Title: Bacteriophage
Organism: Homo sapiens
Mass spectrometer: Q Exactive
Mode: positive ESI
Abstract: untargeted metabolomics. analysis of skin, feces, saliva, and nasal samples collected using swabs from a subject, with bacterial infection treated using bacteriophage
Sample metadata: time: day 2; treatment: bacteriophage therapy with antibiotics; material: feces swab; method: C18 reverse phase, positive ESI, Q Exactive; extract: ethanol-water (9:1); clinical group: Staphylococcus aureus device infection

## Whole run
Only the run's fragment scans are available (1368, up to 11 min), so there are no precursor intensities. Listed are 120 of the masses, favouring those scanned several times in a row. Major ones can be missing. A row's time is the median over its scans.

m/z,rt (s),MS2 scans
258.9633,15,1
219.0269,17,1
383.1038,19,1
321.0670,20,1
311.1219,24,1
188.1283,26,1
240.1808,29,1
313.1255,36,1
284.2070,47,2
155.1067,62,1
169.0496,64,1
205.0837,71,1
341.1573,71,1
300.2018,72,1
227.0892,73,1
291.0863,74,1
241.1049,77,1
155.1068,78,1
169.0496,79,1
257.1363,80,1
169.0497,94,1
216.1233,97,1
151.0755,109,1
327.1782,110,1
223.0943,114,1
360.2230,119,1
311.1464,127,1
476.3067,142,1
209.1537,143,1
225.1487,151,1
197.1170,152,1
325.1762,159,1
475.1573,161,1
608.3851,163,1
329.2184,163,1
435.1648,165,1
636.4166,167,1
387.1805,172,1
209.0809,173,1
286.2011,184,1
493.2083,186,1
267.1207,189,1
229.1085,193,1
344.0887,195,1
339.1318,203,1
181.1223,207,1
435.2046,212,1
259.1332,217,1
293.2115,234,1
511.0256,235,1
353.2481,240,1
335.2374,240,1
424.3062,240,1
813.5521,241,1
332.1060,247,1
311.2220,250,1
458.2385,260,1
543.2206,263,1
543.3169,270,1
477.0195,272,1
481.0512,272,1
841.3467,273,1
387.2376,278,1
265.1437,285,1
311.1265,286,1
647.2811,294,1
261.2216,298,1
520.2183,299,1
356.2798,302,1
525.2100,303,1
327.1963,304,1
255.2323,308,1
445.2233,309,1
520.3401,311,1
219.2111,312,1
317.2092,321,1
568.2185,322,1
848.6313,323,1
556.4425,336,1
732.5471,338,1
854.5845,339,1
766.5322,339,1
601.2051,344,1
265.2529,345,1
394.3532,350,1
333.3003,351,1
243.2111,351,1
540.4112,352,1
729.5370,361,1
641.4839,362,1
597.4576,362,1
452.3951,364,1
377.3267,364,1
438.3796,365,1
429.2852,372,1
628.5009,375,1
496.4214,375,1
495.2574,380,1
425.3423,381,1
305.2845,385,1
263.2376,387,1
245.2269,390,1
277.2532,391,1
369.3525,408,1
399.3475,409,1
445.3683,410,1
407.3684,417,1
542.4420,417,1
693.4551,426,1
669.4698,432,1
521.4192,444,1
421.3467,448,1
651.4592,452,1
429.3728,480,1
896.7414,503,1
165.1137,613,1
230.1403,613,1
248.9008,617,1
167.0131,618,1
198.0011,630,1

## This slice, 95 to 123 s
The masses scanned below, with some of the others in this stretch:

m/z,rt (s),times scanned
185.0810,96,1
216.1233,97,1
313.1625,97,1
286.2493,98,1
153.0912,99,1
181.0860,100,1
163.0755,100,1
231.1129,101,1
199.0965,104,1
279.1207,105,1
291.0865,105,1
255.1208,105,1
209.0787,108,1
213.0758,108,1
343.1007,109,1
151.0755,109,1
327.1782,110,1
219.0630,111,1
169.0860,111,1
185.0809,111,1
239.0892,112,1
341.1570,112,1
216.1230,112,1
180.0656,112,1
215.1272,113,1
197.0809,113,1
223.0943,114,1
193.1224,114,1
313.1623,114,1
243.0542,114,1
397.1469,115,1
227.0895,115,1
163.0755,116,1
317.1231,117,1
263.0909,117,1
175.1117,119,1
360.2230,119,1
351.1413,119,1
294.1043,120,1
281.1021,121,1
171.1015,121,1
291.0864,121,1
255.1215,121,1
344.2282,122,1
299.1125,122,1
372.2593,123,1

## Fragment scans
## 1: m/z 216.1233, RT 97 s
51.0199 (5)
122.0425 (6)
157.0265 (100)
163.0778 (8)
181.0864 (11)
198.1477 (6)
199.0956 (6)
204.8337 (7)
Tentative composition C10H18NO4+. Much of the strong signal is not assigned to this ion.

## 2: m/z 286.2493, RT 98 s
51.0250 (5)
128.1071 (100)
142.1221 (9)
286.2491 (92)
Tentative composition C15H32N3O2+.
Peak formulas, by exact mass: 286.2491 = C15H32N3O2+ precursor; 142.1221 = C8H16NO+ loss of C7H16N2O; 128.1071 = C7H14NO+ loss of C8H18N2O

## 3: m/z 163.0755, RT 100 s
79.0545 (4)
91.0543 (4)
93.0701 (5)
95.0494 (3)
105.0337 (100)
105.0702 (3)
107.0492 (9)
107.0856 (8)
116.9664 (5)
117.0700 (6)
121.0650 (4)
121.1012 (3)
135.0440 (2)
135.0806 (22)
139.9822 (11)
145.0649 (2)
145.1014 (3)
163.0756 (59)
Ion formula C10H11O2+; adduct and structure open.
Structure candidates for C10H10O2 [M+H]+, most likely first: 0.13 Allyl benzoate, C=CCOC(=O)c1ccccc1; 0.10 Benzoylacetone, CC(=O)CC(=O)c1ccccc1; 0.06 cyclopropyl benzoate, O=C(OC1CC1)c1ccccc1; 0.71 none of these
Peak formulas, by exact mass: 163.0756 = C10H11O2+ precursor; 135.0806 = C9H11O+ loss of CO; 121.0650 = C8H9O+ loss of C2H2O; 117.0700 = C9H9+ loss of CH2O2; 107.0856 = C8H11+ loss of C2O2; 107.0492 = C7H7O+ loss of C3H4O; 105.0337 = C7H5O+ loss of C3H6O; 93.0701 = C7H9+ loss of C3H2O2; 91.0543 = C7H7+ loss of C3H4O2; 79.0545 = C6H7+ loss of C4H4O2

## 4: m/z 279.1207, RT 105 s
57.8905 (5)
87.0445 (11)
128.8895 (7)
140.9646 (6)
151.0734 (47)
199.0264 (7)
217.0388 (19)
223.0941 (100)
Tentative composition C13H20NaO5+. Another ion of the same compound would help confirm this.
Peak formulas, by exact mass: 223.0941 = C10H16NaO4+ loss of C3H4O; 151.0734 = C7H12NaO2+ loss of C6H8O3; 87.0445 = C4H7O2+ loss of C9H13NaO3

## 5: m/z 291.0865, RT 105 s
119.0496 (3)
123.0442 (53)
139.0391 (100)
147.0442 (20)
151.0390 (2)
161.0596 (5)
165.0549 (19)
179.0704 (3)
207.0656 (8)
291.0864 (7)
[M+H]+, C15H14O6, Oc1cc(O)c2c(c1)OC(c1ccc(O)c(O)c1)C(O)C2, epicatechin [level 2] The isomer 3`,4,4`,5,7-Pentahydroxyflavan (Oc1cc(O)c2c(c1)OC(c1ccc(O)c(O)c1)CC2O) fits about as well. Class: Phenylpropanoids and polyketides > Flavonoids.
Peak formulas, by exact mass: 291.0864 = C15H15O6+ precursor; 207.0656 = C11H11O4+ loss of C4H4O2; 179.0704 = C10H11O3+ loss of C5H4O3; 165.0549 = C9H9O3+ loss of C6H6O3; 161.0596 = C10H9O2+ loss of C5H6O4; 151.0390 = C8H7O3+ loss of C7H8O3; 147.0442 = C9H7O2+ loss of C6H8O4; 139.0391 = C7H7O3+ loss of C8H8O3; 123.0442 = C7H7O2+ loss of C8H8O4; 119.0496 = C8H7O+ loss of C7H8O5

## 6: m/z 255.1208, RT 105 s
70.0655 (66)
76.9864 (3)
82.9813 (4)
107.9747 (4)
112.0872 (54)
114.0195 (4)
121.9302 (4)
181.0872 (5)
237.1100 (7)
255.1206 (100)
Precursor loses H2O to 237.1100. Formula candidates: C9H15N6O3+ 0.52. If right, neutral C9H14N6O3, [M+H]+. Under C9H15N6O3+: peaks explained: 237.1100 C9H13N6O2+, 114.0195 C4H4NO3+, 112.0872 C5H10N3+, 70.0655 C4H8N+. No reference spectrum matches.

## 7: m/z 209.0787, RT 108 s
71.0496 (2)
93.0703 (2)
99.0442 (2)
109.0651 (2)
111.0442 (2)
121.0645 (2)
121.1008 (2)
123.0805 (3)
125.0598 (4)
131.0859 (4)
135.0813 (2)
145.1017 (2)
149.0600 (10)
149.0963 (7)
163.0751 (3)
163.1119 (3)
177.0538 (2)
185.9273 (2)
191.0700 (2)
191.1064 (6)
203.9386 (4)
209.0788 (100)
Fragments with one fitting formula: 125.0598 C7H9O2+, 123.0805 C8H11O+, 121.1008 C9H13+, 111.0442 C6H7O2+, 109.0651 C7H9O+, 99.0442 C5H7O2+, 93.0703 C7H9+, 71.0496 C4H7O+. No formula scored well. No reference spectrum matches.

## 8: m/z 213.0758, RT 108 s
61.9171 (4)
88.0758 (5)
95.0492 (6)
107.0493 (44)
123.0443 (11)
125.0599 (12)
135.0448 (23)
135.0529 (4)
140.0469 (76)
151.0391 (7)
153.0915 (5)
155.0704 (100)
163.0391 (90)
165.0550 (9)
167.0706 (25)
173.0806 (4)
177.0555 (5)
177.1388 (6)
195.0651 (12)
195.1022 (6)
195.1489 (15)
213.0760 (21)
Likely Danielone, COc1cc(C(=O)CO)cc(OC)c1O (C10H12O5, [M+H]+). Class: Organooxygen compounds.
Structure candidates for C10H12O5 [M+H]+, most likely first: 0.74 Danielone, COc1cc(C(=O)CO)cc(OC)c1O; 0.26 none of these
Peak formulas, by exact mass: 213.0760 = C10H13O5+ precursor; 195.0651 = C10H11O4+ loss of H2O; 177.0555 = C10H9O3+ loss of 2 H2O; 167.0706 = C9H11O3+ loss of CH2O2; 165.0550 = C9H9O3+ loss of CH4O2; 163.0391 = C9H7O3+; 155.0704 = C8H11O3+ loss of C2H2O2; 151.0391 = C8H7O3+ loss of C2H6O2; 140.0469 = C7H8O3+•; 135.0448 = C8H7O2+ methylenedioxybenzyl or methoxybenzoyl; 125.0599 = C7H9O2+ loss of C3H4O3; 123.0443 = C7H7O2+ loss of C3H6O3; 107.0493 = C7H7O+ loss of C3H6O4; 95.0492 = C6H7O+ loss of C4H6O4

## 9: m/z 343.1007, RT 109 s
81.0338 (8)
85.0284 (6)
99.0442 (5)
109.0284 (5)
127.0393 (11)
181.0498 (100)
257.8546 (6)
[M+H-H2O]+ of C15H20O10; a weak lead is COc1cc(C(=O)OCC2OC(O)C(O)C(O)C2O)cc(OC)c1O or something close to it.
Peak formulas, by exact mass: 181.0498 = C9H9O4+ loss of C6H10O5; 127.0393 = C6H7O3+; 109.0284 = C6H5O2+; 99.0442 = C5H7O2+; 85.0284 = C4H5O2+; 81.0338 = C5H5O+

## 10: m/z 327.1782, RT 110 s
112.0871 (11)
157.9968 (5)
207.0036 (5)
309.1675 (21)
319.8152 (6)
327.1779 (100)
Tentative composition C15H28NaO6+. A better scan would help confirm this.

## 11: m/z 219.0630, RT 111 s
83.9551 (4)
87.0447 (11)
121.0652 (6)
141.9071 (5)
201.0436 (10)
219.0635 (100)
Tentative composition C10H12NaO4+.

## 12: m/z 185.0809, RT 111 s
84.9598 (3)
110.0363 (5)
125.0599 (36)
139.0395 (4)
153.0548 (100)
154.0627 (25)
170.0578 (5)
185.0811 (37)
C9H12O4, seen as [M+H]+. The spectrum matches 3,4,5-Trimethoxyphenol, COc1cc(O)cc(OC)c1OC (MSI level 2). Belongs to Benzenoids > Phenols.
Peak formulas, by exact mass: 185.0811 = C9H13O4+ precursor; 154.0627 = C8H10O3+•; 153.0548 = C8H9O3+ loss of CH4O; 139.0395 = C7H7O3+ loss of C2H6O; 125.0599 = C7H9O2+ loss of C2H4O2

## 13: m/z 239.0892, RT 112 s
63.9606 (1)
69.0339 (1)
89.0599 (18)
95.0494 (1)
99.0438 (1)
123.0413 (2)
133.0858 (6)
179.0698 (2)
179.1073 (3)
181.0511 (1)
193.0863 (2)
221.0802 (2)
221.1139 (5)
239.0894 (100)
C10H16NaO5+; most likely C10H16O5 as [M+Na]+. No structure assigned.
Peak formulas, by exact mass: 239.0894 = C10H16NaO5+ precursor; 179.0698 = C10H11O3+; 133.0858 = C6H13O3+ loss of C4H3NaO2; 123.0413 = C5H8NaO2+ loss of C5H8O3; 99.0438 = C5H7O2+ loss of C5H9NaO3; 95.0494 = C6H7O+ loss of C4H9NaO4; 89.0599 = C4H9O2+ loss of C6H7NaO3; 69.0339 = C4H5O+ loss of C6H11NaO4

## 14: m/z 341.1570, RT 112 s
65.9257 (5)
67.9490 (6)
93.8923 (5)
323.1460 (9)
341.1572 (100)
Tentative composition C15H26NaO7+. Another ion of the same compound would help confirm this.

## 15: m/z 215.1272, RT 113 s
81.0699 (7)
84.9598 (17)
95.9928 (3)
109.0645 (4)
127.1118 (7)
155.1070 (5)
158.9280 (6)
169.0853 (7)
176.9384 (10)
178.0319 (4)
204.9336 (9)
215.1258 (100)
Reads as inorganic or metal-containing ion.

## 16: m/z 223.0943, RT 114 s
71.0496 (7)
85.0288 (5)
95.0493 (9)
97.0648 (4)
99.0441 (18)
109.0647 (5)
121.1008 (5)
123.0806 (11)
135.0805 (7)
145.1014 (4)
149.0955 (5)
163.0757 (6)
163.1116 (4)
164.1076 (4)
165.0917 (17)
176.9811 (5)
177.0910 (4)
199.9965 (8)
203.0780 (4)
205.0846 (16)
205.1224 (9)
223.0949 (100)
C10H16NaO4+; most likely C10H16O4 as [M+Na]+. No structure assigned.
Peak formulas, by exact mass: 223.0949 = C10H16NaO4+ precursor; 205.0846 = C10H14NaO3+ loss of H2O; 165.0917 = C10H13O2+; 163.0757 = C10H11O2+; 149.0955 = C10H13O+; 135.0805 = C9H11O+; 123.0806 = C8H11O+ loss of C2H5NaO3; 121.1008 = C9H13+ loss of CH3NaO4; 109.0647 = C7H9O+ loss of C3H7NaO3; 99.0441 = C5H7O2+ loss of C5H9NaO2; 97.0648 = C6H9O+ loss of C4H7NaO3; 95.0493 = C6H7O+ loss of C4H9NaO3; 85.0288 = C4H5O2+ loss of C6H11NaO2; 71.0496 = C4H7O+ loss of C6H9NaO3

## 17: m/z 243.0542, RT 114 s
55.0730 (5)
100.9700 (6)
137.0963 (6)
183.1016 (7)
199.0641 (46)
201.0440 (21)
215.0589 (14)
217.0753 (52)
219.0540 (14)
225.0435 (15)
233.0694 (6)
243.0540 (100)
Precursor loses H2O to 225.0435, CO to 215.0589, C2H2O to 201.0440, CO2 to 199.0641. No formula scored well. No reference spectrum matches.

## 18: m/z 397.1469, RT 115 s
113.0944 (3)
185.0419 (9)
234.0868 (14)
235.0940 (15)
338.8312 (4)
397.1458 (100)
C17H26NaO9+; most likely C17H26O9 as [M+Na]+. No structure assigned.
Structure candidates for C17H26O9 [M+Na]+, most likely first: 0.10 COc1cc(CCCO)cc(CO)c1OC1OC(CO)C(O)C(O)C1O; 0.09 Dihydrosyringin, COc1cc(CCCO)cc(OC)c1OC1OC(CO)C(O)C(O)C1O; 0.03 COc1cc(CC(C)O)cc(OC)c1OC1OC(CO)C(O)C(O)C1O (in silico); 0.03 COc1cc(CCCO)cc(OC2OC(CO)C(O)C(O)C2O)c1OC (in silico); 0.75 none of these
Peak formulas, by exact mass: 397.1458 = C17H26NaO9+ precursor; 235.0940 = C11H16NaO4+ loss of C6H10O5; 234.0868 = C11H15NaO4+•; 185.0419 = C6H10NaO5+

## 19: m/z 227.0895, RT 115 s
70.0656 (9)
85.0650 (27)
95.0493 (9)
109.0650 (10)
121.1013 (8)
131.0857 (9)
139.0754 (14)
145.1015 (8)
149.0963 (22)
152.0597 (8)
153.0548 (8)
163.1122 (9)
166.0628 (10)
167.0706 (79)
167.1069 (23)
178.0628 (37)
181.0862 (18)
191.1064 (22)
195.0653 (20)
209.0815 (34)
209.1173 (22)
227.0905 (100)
Fragments with one fitting formula: 153.0548 C8H9O3+, 121.1013 C9H13+, 85.0650 C5H9O+, 70.0656 C4H8N+. No formula scored well. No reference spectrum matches.

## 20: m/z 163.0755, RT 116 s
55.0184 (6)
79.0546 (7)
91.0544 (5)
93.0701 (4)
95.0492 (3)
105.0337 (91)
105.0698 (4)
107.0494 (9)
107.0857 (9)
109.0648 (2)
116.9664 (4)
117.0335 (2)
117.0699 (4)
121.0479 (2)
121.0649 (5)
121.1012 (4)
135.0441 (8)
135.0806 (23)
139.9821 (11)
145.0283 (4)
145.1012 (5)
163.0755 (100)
Ion formula C10H11O2+; adduct and structure open. Possibly formed in the source.
Peak formulas, by exact mass: 163.0755 = C10H11O2+ precursor; 135.0806 = C9H11O+ loss of CO; 135.0441 = C8H7O2+ loss of C2H4; 121.0649 = C8H9O+ loss of C2H2O; 117.0699 = C9H9+ loss of CH2O2; 107.0857 = C8H11+ loss of C2O2; 107.0494 = C7H7O+ loss of C3H4O; 105.0698 = C8H9+ loss of C2H2O2; 105.0337 = C7H5O+ loss of C3H6O; 93.0701 = C7H9+ loss of C3H2O2; 91.0544 = C7H7+ loss of C3H4O2; 79.0546 = C6H7+ loss of C4H4O2; 55.0184 = C3H3O+ loss of C7H8O

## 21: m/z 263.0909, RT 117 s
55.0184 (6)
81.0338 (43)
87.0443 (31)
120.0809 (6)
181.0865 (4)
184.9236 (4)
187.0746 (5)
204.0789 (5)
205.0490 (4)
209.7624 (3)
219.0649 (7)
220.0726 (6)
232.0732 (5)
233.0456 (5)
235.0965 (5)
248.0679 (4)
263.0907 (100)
Precursor loses CO to 235.0965. Formula candidates: C14H15O5+ 0.67. If right, neutral C14H14O5, [M+H]+. Under C14H15O5+: fragment formulas: 235.0965 C13H15O4+, 233.0456 C12H9O5+, 219.0649 C12H11O4+, 205.0490 C11H9O4+, 181.0865 C10H13O3+, 87.0443 C4H7O2+, 81.0338 C5H5O+, 55.0184 C3H3O+. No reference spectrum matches.

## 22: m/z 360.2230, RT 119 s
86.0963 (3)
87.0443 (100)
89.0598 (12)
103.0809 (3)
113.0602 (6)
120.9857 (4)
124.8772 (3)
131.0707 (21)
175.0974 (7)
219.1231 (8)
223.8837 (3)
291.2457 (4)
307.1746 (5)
Fragments with one fitting formula: 131.0707 C6H11O3+, 113.0602 C6H9O2+, 89.0598 C4H9O2+, 87.0443 C4H7O2+. No formula scored well. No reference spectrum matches.

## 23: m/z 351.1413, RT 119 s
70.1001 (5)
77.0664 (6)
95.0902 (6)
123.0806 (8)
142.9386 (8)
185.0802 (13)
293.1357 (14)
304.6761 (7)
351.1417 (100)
Ion formula C16H24NaO7+; adduct and structure open. A better scan would help confirm this.
Structure candidates for C16H24O7 [M+Na]+, most likely first: 0.20 Rhododendrin, CC(CCc1ccc(O)cc1)OC1OC(CO)C(O)C(O)C1O; 0.80 none of these
Peak formulas, by exact mass: 351.1417 = C16H24NaO7+ precursor; 293.1357 = C14H22NaO5+ loss of C2H2O2; 185.0802 = C9H13O4+ loss of C7H11NaO3; 123.0806 = C8H11O+

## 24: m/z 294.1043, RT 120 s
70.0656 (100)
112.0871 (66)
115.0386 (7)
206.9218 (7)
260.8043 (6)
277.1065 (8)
Fragments with one fitting formula: 115.0386 C5H7O3+, 112.0871 C5H10N3+, 70.0656 C4H8N+. Often a marker: 70.0656 (proline immonium); isomers are possible. No formula scored well. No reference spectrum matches.

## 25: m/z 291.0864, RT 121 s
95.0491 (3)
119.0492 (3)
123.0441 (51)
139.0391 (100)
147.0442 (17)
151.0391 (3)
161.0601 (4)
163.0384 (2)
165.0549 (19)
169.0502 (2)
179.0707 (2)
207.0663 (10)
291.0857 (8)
Level 2: epicatechin | C15H14O6 | [M+H]+ | Oc1cc(O)c2c(c1)OC(c1ccc(O)c(O)c1)C(O)C2 The isomer 3`,4,4`,5,7-Pentahydroxyflavan (Oc1cc(O)c2c(c1)OC(c1ccc(O)c(O)c1)CC2O) fits about as well. Class: Phenylpropanoids and polyketides / Flavonoids.
Peak formulas, by exact mass: 291.0857 = C15H15O6+ precursor; 207.0663 = C11H11O4+ loss of C4H4O2; 179.0707 = C10H11O3+ loss of C5H4O3; 169.0502 = C8H9O4+ loss of C7H6O2; 165.0549 = C9H9O3+ loss of C6H6O3; 163.0384 = C9H7O3+ loss of C6H8O3; 161.0601 = C10H9O2+ loss of C5H6O4; 151.0391 = C8H7O3+ loss of C7H8O3; 147.0442 = C9H7O2+ loss of C6H8O4; 139.0391 = C7H7O3+ loss of C8H8O3; 123.0441 = C7H7O2+ loss of C8H8O4; 119.0492 = C8H7O+ loss of C7H8O5; 95.0491 = C6H7O+ loss of C9H8O5

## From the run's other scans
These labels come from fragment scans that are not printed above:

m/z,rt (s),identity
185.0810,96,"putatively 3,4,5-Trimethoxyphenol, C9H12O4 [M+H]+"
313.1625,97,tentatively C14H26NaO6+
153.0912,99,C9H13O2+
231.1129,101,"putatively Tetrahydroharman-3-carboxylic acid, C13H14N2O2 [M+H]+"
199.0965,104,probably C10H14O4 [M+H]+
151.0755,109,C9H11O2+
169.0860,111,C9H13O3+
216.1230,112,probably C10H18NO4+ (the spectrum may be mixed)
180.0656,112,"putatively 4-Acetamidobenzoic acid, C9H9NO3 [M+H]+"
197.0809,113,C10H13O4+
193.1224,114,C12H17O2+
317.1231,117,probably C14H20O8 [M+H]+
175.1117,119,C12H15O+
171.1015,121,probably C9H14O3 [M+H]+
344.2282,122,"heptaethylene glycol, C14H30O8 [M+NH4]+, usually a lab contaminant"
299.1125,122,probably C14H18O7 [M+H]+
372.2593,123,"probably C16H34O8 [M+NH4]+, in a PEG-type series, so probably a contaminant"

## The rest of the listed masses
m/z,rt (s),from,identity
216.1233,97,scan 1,tentatively C10H18NO4+ (the spectrum may be mixed)
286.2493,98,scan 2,tentatively C15H32N3O2+
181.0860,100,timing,probably [M+H-H2O]+ of the molecule that gives 199.0965 (C10H14O4)
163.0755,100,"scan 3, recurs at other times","C10H11O2+ (perhaps background, or a peak's tail)"
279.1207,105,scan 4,tentatively C13H20NaO5+
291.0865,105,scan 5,"putatively epicatechin or an isomer, C15H14O6 [M+H]+"
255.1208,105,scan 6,unknown
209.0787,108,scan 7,unknown
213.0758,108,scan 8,"likely Danielone, C10H12O5 [M+H]+"
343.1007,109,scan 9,"tentatively COc1cc(C(=O)OCC2OC(O)C(O)C(O)C2O)cc(OC)c1O or an isomer, C15H20O10 [M+H-H2O]+"
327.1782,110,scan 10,tentatively C15H28NaO6+
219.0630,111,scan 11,tentatively C10H12NaO4+
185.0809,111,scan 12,"putatively 3,4,5-Trimethoxyphenol, C9H12O4 [M+H]+"
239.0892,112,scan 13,probably C10H16O5 [M+Na]+
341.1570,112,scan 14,tentatively C15H26NaO7+
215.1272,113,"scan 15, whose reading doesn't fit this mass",unknown
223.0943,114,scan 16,probably C10H16O4 [M+Na]+
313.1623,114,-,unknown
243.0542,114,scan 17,unknown
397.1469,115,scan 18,probably C17H26O9 [M+Na]+
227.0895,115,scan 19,unknown
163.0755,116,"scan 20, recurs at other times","C10H11O2+ (perhaps background, or a peak's tail)"
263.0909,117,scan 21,unknown
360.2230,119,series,"likely an ethoxylated polymer, in a series with steps of C2H4O"
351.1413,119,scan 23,probably C16H24NaO7+
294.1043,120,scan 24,unknown
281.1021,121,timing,probably [M+H-H2O]+ of the molecule that gives 299.1125 (C14H18O7)
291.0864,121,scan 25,"putatively epicatechin or an isomer, C15H14O6 [M+H]+"
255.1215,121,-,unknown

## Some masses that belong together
- At 104 s, 2 masses probably come from one molecule, C10H14O4: 199.0965 [M+H]+ and 181.0860 [M+H-H2O]+.
- At 122 s, 2 masses probably come from one molecule, C14H18O7: 299.1125 [M+H]+ and 281.1021 [M+H-H2O]+.